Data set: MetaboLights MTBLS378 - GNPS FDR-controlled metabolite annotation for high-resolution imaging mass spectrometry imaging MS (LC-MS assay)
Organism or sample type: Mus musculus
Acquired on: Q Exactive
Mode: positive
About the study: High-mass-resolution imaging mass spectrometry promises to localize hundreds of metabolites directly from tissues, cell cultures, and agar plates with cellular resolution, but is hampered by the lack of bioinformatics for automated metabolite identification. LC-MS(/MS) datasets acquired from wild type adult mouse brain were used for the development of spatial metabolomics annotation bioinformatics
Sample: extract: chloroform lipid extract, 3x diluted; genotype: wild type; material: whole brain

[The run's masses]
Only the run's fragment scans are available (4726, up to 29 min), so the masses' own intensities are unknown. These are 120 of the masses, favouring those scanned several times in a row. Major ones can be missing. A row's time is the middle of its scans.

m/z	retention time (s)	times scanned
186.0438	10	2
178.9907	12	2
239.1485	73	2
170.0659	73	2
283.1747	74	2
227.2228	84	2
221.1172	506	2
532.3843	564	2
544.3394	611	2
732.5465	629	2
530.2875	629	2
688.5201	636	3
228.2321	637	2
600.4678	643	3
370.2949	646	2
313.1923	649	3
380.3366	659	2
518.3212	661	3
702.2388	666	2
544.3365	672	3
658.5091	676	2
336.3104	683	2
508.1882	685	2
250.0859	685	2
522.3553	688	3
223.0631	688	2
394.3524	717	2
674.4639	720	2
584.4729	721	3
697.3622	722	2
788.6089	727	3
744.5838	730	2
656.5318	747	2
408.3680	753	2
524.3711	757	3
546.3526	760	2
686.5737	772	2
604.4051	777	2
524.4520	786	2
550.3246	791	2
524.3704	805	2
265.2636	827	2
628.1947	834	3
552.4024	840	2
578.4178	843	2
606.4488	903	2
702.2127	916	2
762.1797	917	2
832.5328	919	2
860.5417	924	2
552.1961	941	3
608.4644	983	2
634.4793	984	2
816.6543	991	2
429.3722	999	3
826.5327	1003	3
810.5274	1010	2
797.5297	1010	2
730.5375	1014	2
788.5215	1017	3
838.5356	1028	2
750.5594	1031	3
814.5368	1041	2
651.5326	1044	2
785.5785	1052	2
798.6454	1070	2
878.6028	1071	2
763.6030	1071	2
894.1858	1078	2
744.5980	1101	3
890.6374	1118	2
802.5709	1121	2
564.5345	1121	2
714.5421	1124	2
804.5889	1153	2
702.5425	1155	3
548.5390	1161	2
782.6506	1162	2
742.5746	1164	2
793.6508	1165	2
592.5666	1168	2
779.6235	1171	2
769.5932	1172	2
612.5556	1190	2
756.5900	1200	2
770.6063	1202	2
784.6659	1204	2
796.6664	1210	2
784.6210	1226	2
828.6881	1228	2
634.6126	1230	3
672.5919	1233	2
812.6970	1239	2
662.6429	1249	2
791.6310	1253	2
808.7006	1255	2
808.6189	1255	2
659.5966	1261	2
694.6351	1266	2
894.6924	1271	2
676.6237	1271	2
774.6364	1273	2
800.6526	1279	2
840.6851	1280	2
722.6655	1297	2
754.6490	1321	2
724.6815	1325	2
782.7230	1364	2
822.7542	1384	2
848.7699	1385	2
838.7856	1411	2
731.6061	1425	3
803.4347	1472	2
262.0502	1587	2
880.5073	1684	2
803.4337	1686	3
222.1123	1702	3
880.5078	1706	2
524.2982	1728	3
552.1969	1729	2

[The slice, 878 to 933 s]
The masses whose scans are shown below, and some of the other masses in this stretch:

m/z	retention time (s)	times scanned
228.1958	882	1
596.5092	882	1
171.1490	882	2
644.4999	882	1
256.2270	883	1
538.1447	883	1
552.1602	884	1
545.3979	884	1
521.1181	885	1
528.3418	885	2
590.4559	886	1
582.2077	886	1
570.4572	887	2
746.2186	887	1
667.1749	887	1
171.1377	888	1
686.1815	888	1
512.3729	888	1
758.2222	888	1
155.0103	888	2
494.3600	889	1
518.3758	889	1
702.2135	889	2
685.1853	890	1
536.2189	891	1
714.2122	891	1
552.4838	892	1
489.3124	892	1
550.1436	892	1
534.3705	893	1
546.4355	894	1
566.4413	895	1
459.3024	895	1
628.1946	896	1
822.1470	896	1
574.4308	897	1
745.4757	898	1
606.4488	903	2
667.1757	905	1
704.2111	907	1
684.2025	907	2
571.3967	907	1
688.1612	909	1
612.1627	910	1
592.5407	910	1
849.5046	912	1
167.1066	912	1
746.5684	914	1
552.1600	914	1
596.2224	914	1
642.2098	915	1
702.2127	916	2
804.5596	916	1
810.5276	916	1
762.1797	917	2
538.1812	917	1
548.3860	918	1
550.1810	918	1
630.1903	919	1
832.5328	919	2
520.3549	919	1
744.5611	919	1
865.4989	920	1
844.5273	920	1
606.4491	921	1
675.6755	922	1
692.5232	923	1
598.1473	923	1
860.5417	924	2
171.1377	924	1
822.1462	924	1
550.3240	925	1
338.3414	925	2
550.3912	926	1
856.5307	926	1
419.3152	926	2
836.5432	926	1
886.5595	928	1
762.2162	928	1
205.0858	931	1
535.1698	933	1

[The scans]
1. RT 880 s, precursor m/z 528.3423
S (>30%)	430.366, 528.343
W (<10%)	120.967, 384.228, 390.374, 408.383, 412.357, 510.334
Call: Lipid CerP 26:1;O2 (C26H52NO6P, [M+Na]+); chains and positions are not fixed.
Peak assignments:
- 528.343 C26H52NNaO6P+ precursor
- 430.366 C26H49NNaO2+ (loss of H3PO4)

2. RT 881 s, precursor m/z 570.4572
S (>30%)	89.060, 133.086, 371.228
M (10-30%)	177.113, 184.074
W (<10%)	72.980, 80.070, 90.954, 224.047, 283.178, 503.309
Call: Likely formula C29H60O9 ([M+NH4]+, ion C29H64NO9+).
Peak assignments:
- 371.228 C16H35O9+
- 177.113 C8H17O4+
- 133.086 C6H13O3+
- 89.060 C4H9O2+
Candidates for C29H60O9 [M+NH4]+, with the chance of each:
- CCCCCCCCCCCC(C)OCCOCCOCCOCCOCCOCCOCCOCCO: 0.23
- CCCCCCCCCCCCCOCCOCCOCCOCCOCCOCCOCCOCCO: 0.06
- CCCCCCC(CCCCCC)OCCOCCOCCOCCOCCOCCOCCOCCO (in silico): 0.03
- not listed: 0.68

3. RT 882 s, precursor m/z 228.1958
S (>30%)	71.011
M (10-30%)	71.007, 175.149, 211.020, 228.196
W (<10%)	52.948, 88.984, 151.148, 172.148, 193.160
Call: Tentative composition C13H26NO2+. Much of the strong signal is not assigned to this ion.

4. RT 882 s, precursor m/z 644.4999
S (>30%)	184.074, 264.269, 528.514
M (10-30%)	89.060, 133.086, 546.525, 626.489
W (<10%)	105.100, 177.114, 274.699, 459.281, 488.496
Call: Likely formula C36H70NO6P ([M+H]+, ion C36H71NO6P+). Likely class: Sphingolipids.
Peak assignments:
- 626.489 C36H69NO5P+ (loss of H2O)
- 546.525 C36H68NO2+ (loss of H3PO4)
- 264.269 C18H34N+

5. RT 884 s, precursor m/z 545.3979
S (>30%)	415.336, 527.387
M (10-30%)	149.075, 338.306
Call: Likely formula C29H56N2O5S ([M+H]+, ion C29H57N2O5S+). Likely class: Fatty Acyls.
Peak assignments:
- 527.387 C29H55N2O4S+ (loss of H2O)
- 415.336 C23H47N2O2S+
- 338.306 C21H40NO2+
- 149.075 C5H13N2OS+
Candidates for C29H56N2O5S [M+H]+, with the chance of each:
- CCCCCCCCCCCCCCCCCC(=O)SCCNC(=O)CCNC(=O)C(O)C(C)(C)CO (in silico): 0.17
- not listed: 0.83

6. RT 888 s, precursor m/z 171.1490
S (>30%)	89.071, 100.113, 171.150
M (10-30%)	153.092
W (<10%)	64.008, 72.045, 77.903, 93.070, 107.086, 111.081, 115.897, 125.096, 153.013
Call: Likely formula C9H18N2O ([M+H]+, ion C9H19N2O+).
Peak assignments:
- 171.150 C9H19N2O+ precursor
- 125.096 C8H13O+ (loss of CH6N2)
- 111.081 C7H11O+ (loss of C2H8N2)
- 107.086 C8H11+
- 100.113 C6H14N+ (loss of C3H5NO)
- 93.070 C7H9+
- 89.071 C3H9N2O+ (loss of C6H10)
- 72.045 C3H6NO+ (loss of C6H13N)
Candidates for C9H18N2O [M+H]+, with the chance of each:
- 1-Cyclohexyl-3-ethylurea, CCNC(=O)NC1CCCCC1: 0.11
- 2-amino-N-cyclohexylpropanamide, CC(N)C(=O)NC1CCCCC1: 0.07
- not listed: 0.82

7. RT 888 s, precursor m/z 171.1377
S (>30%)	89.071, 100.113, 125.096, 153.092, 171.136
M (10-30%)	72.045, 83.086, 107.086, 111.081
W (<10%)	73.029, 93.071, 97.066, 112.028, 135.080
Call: Likely formula C10H18O2 ([M+H]+, ion C10H19O2+).

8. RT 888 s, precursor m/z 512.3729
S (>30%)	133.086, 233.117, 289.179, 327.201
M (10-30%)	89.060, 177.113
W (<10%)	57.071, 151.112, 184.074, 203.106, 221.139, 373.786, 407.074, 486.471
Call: Tentative composition C32H50NO4+. This spectrum alone may not be enough to confirm it.
Peak assignments:
- 289.179 C18H25O3+
- 233.117 C14H17O3+
- 203.106 C13H15O2+
- 151.112 C10H15O+

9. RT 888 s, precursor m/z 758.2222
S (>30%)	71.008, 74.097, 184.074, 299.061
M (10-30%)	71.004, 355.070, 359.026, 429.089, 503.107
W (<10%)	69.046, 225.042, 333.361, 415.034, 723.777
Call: Likely siloxane background ion.

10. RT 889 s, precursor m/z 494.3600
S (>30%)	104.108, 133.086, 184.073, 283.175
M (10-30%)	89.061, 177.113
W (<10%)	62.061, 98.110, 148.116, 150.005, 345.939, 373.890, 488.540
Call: Tentative composition C25H53NO6P+.
Peak assignments:
- 104.108 C5H14NO+

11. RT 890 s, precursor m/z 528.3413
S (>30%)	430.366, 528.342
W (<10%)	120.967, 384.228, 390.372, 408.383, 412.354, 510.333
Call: Lipid CerP 26:1;O2 (C26H52NO6P, [M+Na]+); chains and positions are not fixed.
Peak assignments:
- 528.342 C26H52NNaO6P+ precursor
- 430.366 C26H49NNaO2+ (loss of H3PO4)

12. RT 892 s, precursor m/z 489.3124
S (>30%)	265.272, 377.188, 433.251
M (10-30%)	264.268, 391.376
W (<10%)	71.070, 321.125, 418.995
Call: Likely formula C29H45O4P ([M+H]+, ion C29H46O4P+).
Peak assignments:
- 433.251 C25H38O4P+ (loss of C4H8)
- 377.188 C21H30O4P+
Candidates for C29H45O4P [M+H]+, with the chance of each:
- bis(2,4-ditert-butylphenyl) methyl phosphate, COP(=O)(Oc1ccc(C(C)(C)C)cc1C(C)(C)C)Oc1ccc(C(C)(C)C)cc1C(C)(C)C: 0.37
- not listed: 0.63

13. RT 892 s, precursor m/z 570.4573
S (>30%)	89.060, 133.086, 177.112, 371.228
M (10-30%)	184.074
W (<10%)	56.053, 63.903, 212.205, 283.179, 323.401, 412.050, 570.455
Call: Likely formula C29H60O9 ([M+NH4]+, ion C29H64NO9+).
Peak assignments:
- 570.455 C29H64NO9+ precursor
- 371.228 C16H35O9+
- 177.112 C8H17O4+
- 133.086 C6H13O3+
- 89.060 C4H9O2+
Candidates for C29H60O9 [M+NH4]+, with the chance of each:
- CCCCCCCCCCCC(C)OCCOCCOCCOCCOCCOCCOCCOCCO: 0.23
- CCCCCCCCCCCCCOCCOCCOCCOCCOCCOCCOCCOCCO: 0.06
- CCCCCCC(CCCCCC)OCCOCCOCCOCCOCCOCCOCCOCCO (in silico): 0.03
- not listed: 0.68

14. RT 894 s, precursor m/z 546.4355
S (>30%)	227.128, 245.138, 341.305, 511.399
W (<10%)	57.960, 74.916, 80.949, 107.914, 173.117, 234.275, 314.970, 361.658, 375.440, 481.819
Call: Losses from the precursor: H2O + NH3 to 511.399. Candidate ion formulas, none certain: C30H60NO7+ 0.67. Under C30H60NO7+: fragment formulas: 511.399 C30H55O6+, 341.305 C21H41O3+, 245.138 C12H21O5+, 227.128 C12H19O4+, 173.117 C9H17O3+. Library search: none.

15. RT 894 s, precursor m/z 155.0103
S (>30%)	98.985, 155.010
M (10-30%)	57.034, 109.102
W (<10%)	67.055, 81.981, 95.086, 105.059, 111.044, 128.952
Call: Ion formula C3H8O5P+; adduct and structure open. May be an in-source fragment.
Peak assignments:
- 155.010 C3H8O5P+ precursor
- 98.985 H4O4P+ (loss of C3H4O)
- 57.034 C3H5O+ (loss of H3PO4)

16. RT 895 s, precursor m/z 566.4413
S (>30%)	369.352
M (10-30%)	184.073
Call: Tentatively cholesteryl galactoside, CC(C)CCCC(C)C1CCC2C3CC=C4CC(OC5OC(CO)C(O)C(O)C5O)CCC4(C)C3CCC12C or a related isomer (C33H56O6, [M+NH4]+).
Peak assignments:
- 369.352 C27H45+

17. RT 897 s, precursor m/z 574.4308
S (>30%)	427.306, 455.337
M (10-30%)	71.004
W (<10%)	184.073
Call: Tentative composition C31H60NO8+. A better scan would help confirm this.
Peak assignments:
- 455.337 C26H47O6+
- 427.306 C24H43O6+

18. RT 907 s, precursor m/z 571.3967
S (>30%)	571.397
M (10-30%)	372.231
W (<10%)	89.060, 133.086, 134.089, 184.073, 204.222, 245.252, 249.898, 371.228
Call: Low-mass fragments fit 133.086 C6H13O3+, 89.060 C4H9O2+. Often a marker: 133.086 (polyethylene glycol unit), 89.060 (polyethylene glycol unit); isomers are possible. Formula: undetermined. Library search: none.

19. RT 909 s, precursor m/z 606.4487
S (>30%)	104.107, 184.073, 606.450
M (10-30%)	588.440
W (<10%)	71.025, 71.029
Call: Fragments are those of a lysophosphatidylcholine. Mass fits LPC 24:1, C32H64NO7P, as [M+H]+.
Peak assignments:
- 606.450 C32H65NO7P+ precursor
- 588.440 C32H63NO6P+ (loss of H2O)
- 104.107 C5H14NO+

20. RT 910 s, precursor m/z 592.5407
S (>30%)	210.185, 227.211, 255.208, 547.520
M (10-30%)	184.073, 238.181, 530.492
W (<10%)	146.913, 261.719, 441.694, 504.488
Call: Losses from the precursor: CH3NO to 547.520. Candidate ion formulas, none certain: C36H70N3O3+ 0.42. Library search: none.

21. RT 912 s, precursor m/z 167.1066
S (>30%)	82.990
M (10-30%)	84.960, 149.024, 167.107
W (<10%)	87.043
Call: Tentative composition C10H15O2+. This spectrum alone may not be enough to confirm it. Much of the strong signal is not assigned to this ion.

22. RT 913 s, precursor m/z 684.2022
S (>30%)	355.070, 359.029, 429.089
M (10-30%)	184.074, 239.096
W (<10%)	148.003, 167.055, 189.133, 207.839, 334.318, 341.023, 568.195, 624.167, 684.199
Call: Likely siloxane background ion.

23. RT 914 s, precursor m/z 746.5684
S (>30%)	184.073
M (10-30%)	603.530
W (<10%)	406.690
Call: Likely formula C41H80NO8P ([M+H]+, ion C41H81NO8P+). Likely class: Glycerophospholipids.

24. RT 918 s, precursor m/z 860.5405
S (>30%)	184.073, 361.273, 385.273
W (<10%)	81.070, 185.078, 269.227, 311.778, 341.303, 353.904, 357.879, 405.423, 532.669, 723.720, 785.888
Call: Ion formula C48H79NO10P+; adduct and structure open. Likely class: Glycerophospholipids.
Peak assignments:
- 385.273 C25H37O3+
- 361.273 C23H37O3+

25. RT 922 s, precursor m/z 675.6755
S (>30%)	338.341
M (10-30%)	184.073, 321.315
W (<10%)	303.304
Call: Ion formula C44H87N2O2+; adduct and structure open.
Peak assignments:
- 338.341 C22H44NO+
- 321.315 C22H41O+
- 303.304 C22H39+

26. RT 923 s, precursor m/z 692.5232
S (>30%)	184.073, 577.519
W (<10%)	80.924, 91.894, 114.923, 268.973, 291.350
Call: PC 29:0, C37H74NO8P, [M+H]+; phosphatidylcholine by its class-specific fragments.

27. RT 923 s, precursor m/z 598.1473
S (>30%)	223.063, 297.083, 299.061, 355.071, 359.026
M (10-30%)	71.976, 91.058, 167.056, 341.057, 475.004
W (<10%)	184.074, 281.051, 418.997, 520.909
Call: Likely siloxane background ion.

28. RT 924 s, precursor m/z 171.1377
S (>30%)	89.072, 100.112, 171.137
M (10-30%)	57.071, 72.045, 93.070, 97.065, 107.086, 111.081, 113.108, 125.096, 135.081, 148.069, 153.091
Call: Likely formula C10H18O2 ([M+H]+, ion C10H19O2+).

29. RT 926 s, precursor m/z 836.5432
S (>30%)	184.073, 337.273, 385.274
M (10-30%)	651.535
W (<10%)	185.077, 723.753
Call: Lipid PS 40:6 (C46H78NO10P, [M+H]+); chains and positions are not fixed.
Peak assignments:
- 385.274 C25H37O3+
- 337.273 C21H37O3+

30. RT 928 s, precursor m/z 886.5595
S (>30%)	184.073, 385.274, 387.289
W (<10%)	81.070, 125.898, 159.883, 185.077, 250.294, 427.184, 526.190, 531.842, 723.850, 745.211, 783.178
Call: Ion formula C50H81NO10P+; adduct and structure open. Likely class: Glycerophospholipids.
Peak assignments:
- 387.289 C25H39O3+
- 385.274 C25H37O3+

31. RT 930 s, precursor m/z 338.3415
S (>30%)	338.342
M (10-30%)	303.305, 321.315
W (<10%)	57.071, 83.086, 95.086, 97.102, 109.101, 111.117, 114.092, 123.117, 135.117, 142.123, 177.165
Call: Ion formula C22H44NO+; adduct and structure open. Likely class: Fatty Acyls.
Peak assignments:
- 338.342 C22H44NO+ precursor
- 321.315 C22H41O+ (loss of NH3)
- 303.305 C22H39+ (loss of H2O + NH3)
- 177.165 C13H21+
- 142.123 C8H16NO+
- 135.117 C10H15+
- 123.117 C9H15+
- 114.092 C6H12NO+
- 111.117 C8H15+
- 109.101 C8H13+
- 97.102 C7H13+
- 95.086 C7H11+
- 83.086 C6H11+
- 57.071 C4H9+

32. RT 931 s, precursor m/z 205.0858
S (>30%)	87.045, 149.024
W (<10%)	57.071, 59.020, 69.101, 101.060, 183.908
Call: Ion formula C12H13O3+; adduct and structure open.
Peak assignments:
- 149.024 C8H5O3+ (loss of C4H8)
- 101.060 C5H9O2+
- 87.045 C4H7O2+
- 57.071 C4H9+

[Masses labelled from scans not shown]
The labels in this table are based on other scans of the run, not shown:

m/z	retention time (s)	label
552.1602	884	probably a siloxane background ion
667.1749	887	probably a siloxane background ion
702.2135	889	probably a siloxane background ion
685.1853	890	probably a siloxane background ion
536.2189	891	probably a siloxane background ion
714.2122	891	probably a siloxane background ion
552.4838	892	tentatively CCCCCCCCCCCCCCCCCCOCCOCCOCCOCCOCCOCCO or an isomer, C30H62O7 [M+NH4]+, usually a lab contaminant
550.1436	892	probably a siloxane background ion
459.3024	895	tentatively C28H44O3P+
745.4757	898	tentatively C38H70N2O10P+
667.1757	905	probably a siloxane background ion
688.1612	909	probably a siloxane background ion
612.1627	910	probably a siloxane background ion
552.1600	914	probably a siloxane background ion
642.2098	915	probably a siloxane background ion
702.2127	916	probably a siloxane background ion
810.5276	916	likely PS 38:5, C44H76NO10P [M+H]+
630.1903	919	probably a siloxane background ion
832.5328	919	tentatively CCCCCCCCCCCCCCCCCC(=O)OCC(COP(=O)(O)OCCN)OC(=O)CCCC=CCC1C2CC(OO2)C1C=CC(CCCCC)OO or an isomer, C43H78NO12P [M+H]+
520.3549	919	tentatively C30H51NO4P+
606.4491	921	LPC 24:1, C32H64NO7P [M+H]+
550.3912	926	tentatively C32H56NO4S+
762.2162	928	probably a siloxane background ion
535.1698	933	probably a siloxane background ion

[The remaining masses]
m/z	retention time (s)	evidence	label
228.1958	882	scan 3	tentatively C13H26NO2+ (the spectrum may be mixed)
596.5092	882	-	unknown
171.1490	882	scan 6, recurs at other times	probably C9H18N2O [M+H]+ (perhaps background, or a peak's tail)
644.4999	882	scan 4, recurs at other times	probably C36H70NO6P [M+H]+ (perhaps background, or a peak's tail)
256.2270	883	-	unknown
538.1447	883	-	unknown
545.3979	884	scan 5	probably C29H56N2O5S [M+H]+
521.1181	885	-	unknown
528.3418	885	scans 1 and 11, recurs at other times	CerP 26:1;O2, C26H52NO6P [M+Na]+ (perhaps background, or a peak's tail)
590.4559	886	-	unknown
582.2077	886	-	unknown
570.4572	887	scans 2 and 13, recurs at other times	probably C29H60O9 [M+NH4]+ (perhaps background, or a peak's tail)
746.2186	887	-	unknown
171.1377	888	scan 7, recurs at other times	probably C10H18O2 [M+H]+ (perhaps background, or a peak's tail)
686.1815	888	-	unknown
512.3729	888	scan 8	tentatively C32H50NO4+
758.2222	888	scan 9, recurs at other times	probably a siloxane background ion (perhaps background, or a peak's tail)
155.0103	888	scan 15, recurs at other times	probably C3H8O5P+ (perhaps background, or a peak's tail)
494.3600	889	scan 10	tentatively C25H53NO6P+
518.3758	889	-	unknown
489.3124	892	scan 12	probably C29H45O4P [M+H]+
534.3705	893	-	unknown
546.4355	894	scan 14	unknown
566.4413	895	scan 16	tentatively cholesteryl galactoside or an isomer, C33H56O6 [M+NH4]+
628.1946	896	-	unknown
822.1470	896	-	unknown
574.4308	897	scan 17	tentatively C31H60NO8+
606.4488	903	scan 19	LPC 24:1, C32H64NO7P [M+H]+
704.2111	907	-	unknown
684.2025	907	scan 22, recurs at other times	probably a siloxane background ion (perhaps background, or a peak's tail)
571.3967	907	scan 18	unknown
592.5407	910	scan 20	unknown
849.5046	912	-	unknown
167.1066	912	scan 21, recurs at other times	tentatively C10H15O2+ (the spectrum may be mixed) (perhaps background, or a peak's tail)
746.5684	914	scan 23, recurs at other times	probably C41H80NO8P [M+H]+ (perhaps background, or a peak's tail)
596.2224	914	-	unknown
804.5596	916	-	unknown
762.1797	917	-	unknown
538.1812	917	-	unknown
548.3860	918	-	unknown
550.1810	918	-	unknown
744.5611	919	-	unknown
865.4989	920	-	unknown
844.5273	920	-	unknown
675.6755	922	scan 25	C44H87N2O2+
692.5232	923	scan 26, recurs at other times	PC 29:0, C37H74NO8P [M+H]+ (perhaps background, or a peak's tail)
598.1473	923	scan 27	probably a siloxane background ion
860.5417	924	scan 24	C48H79NO10P+
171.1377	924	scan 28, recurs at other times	probably C10H18O2 [M+H]+ (perhaps background, or a peak's tail)
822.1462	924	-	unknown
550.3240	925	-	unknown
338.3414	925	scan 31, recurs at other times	C22H44NO+ (perhaps background, or a peak's tail)
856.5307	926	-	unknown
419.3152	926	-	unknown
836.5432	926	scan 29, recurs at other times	PS 40:6, C46H78NO10P [M+H]+ (perhaps background, or a peak's tail)
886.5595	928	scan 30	C50H81NO10P+
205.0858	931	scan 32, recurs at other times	C12H13O3+ (perhaps background, or a peak's tail)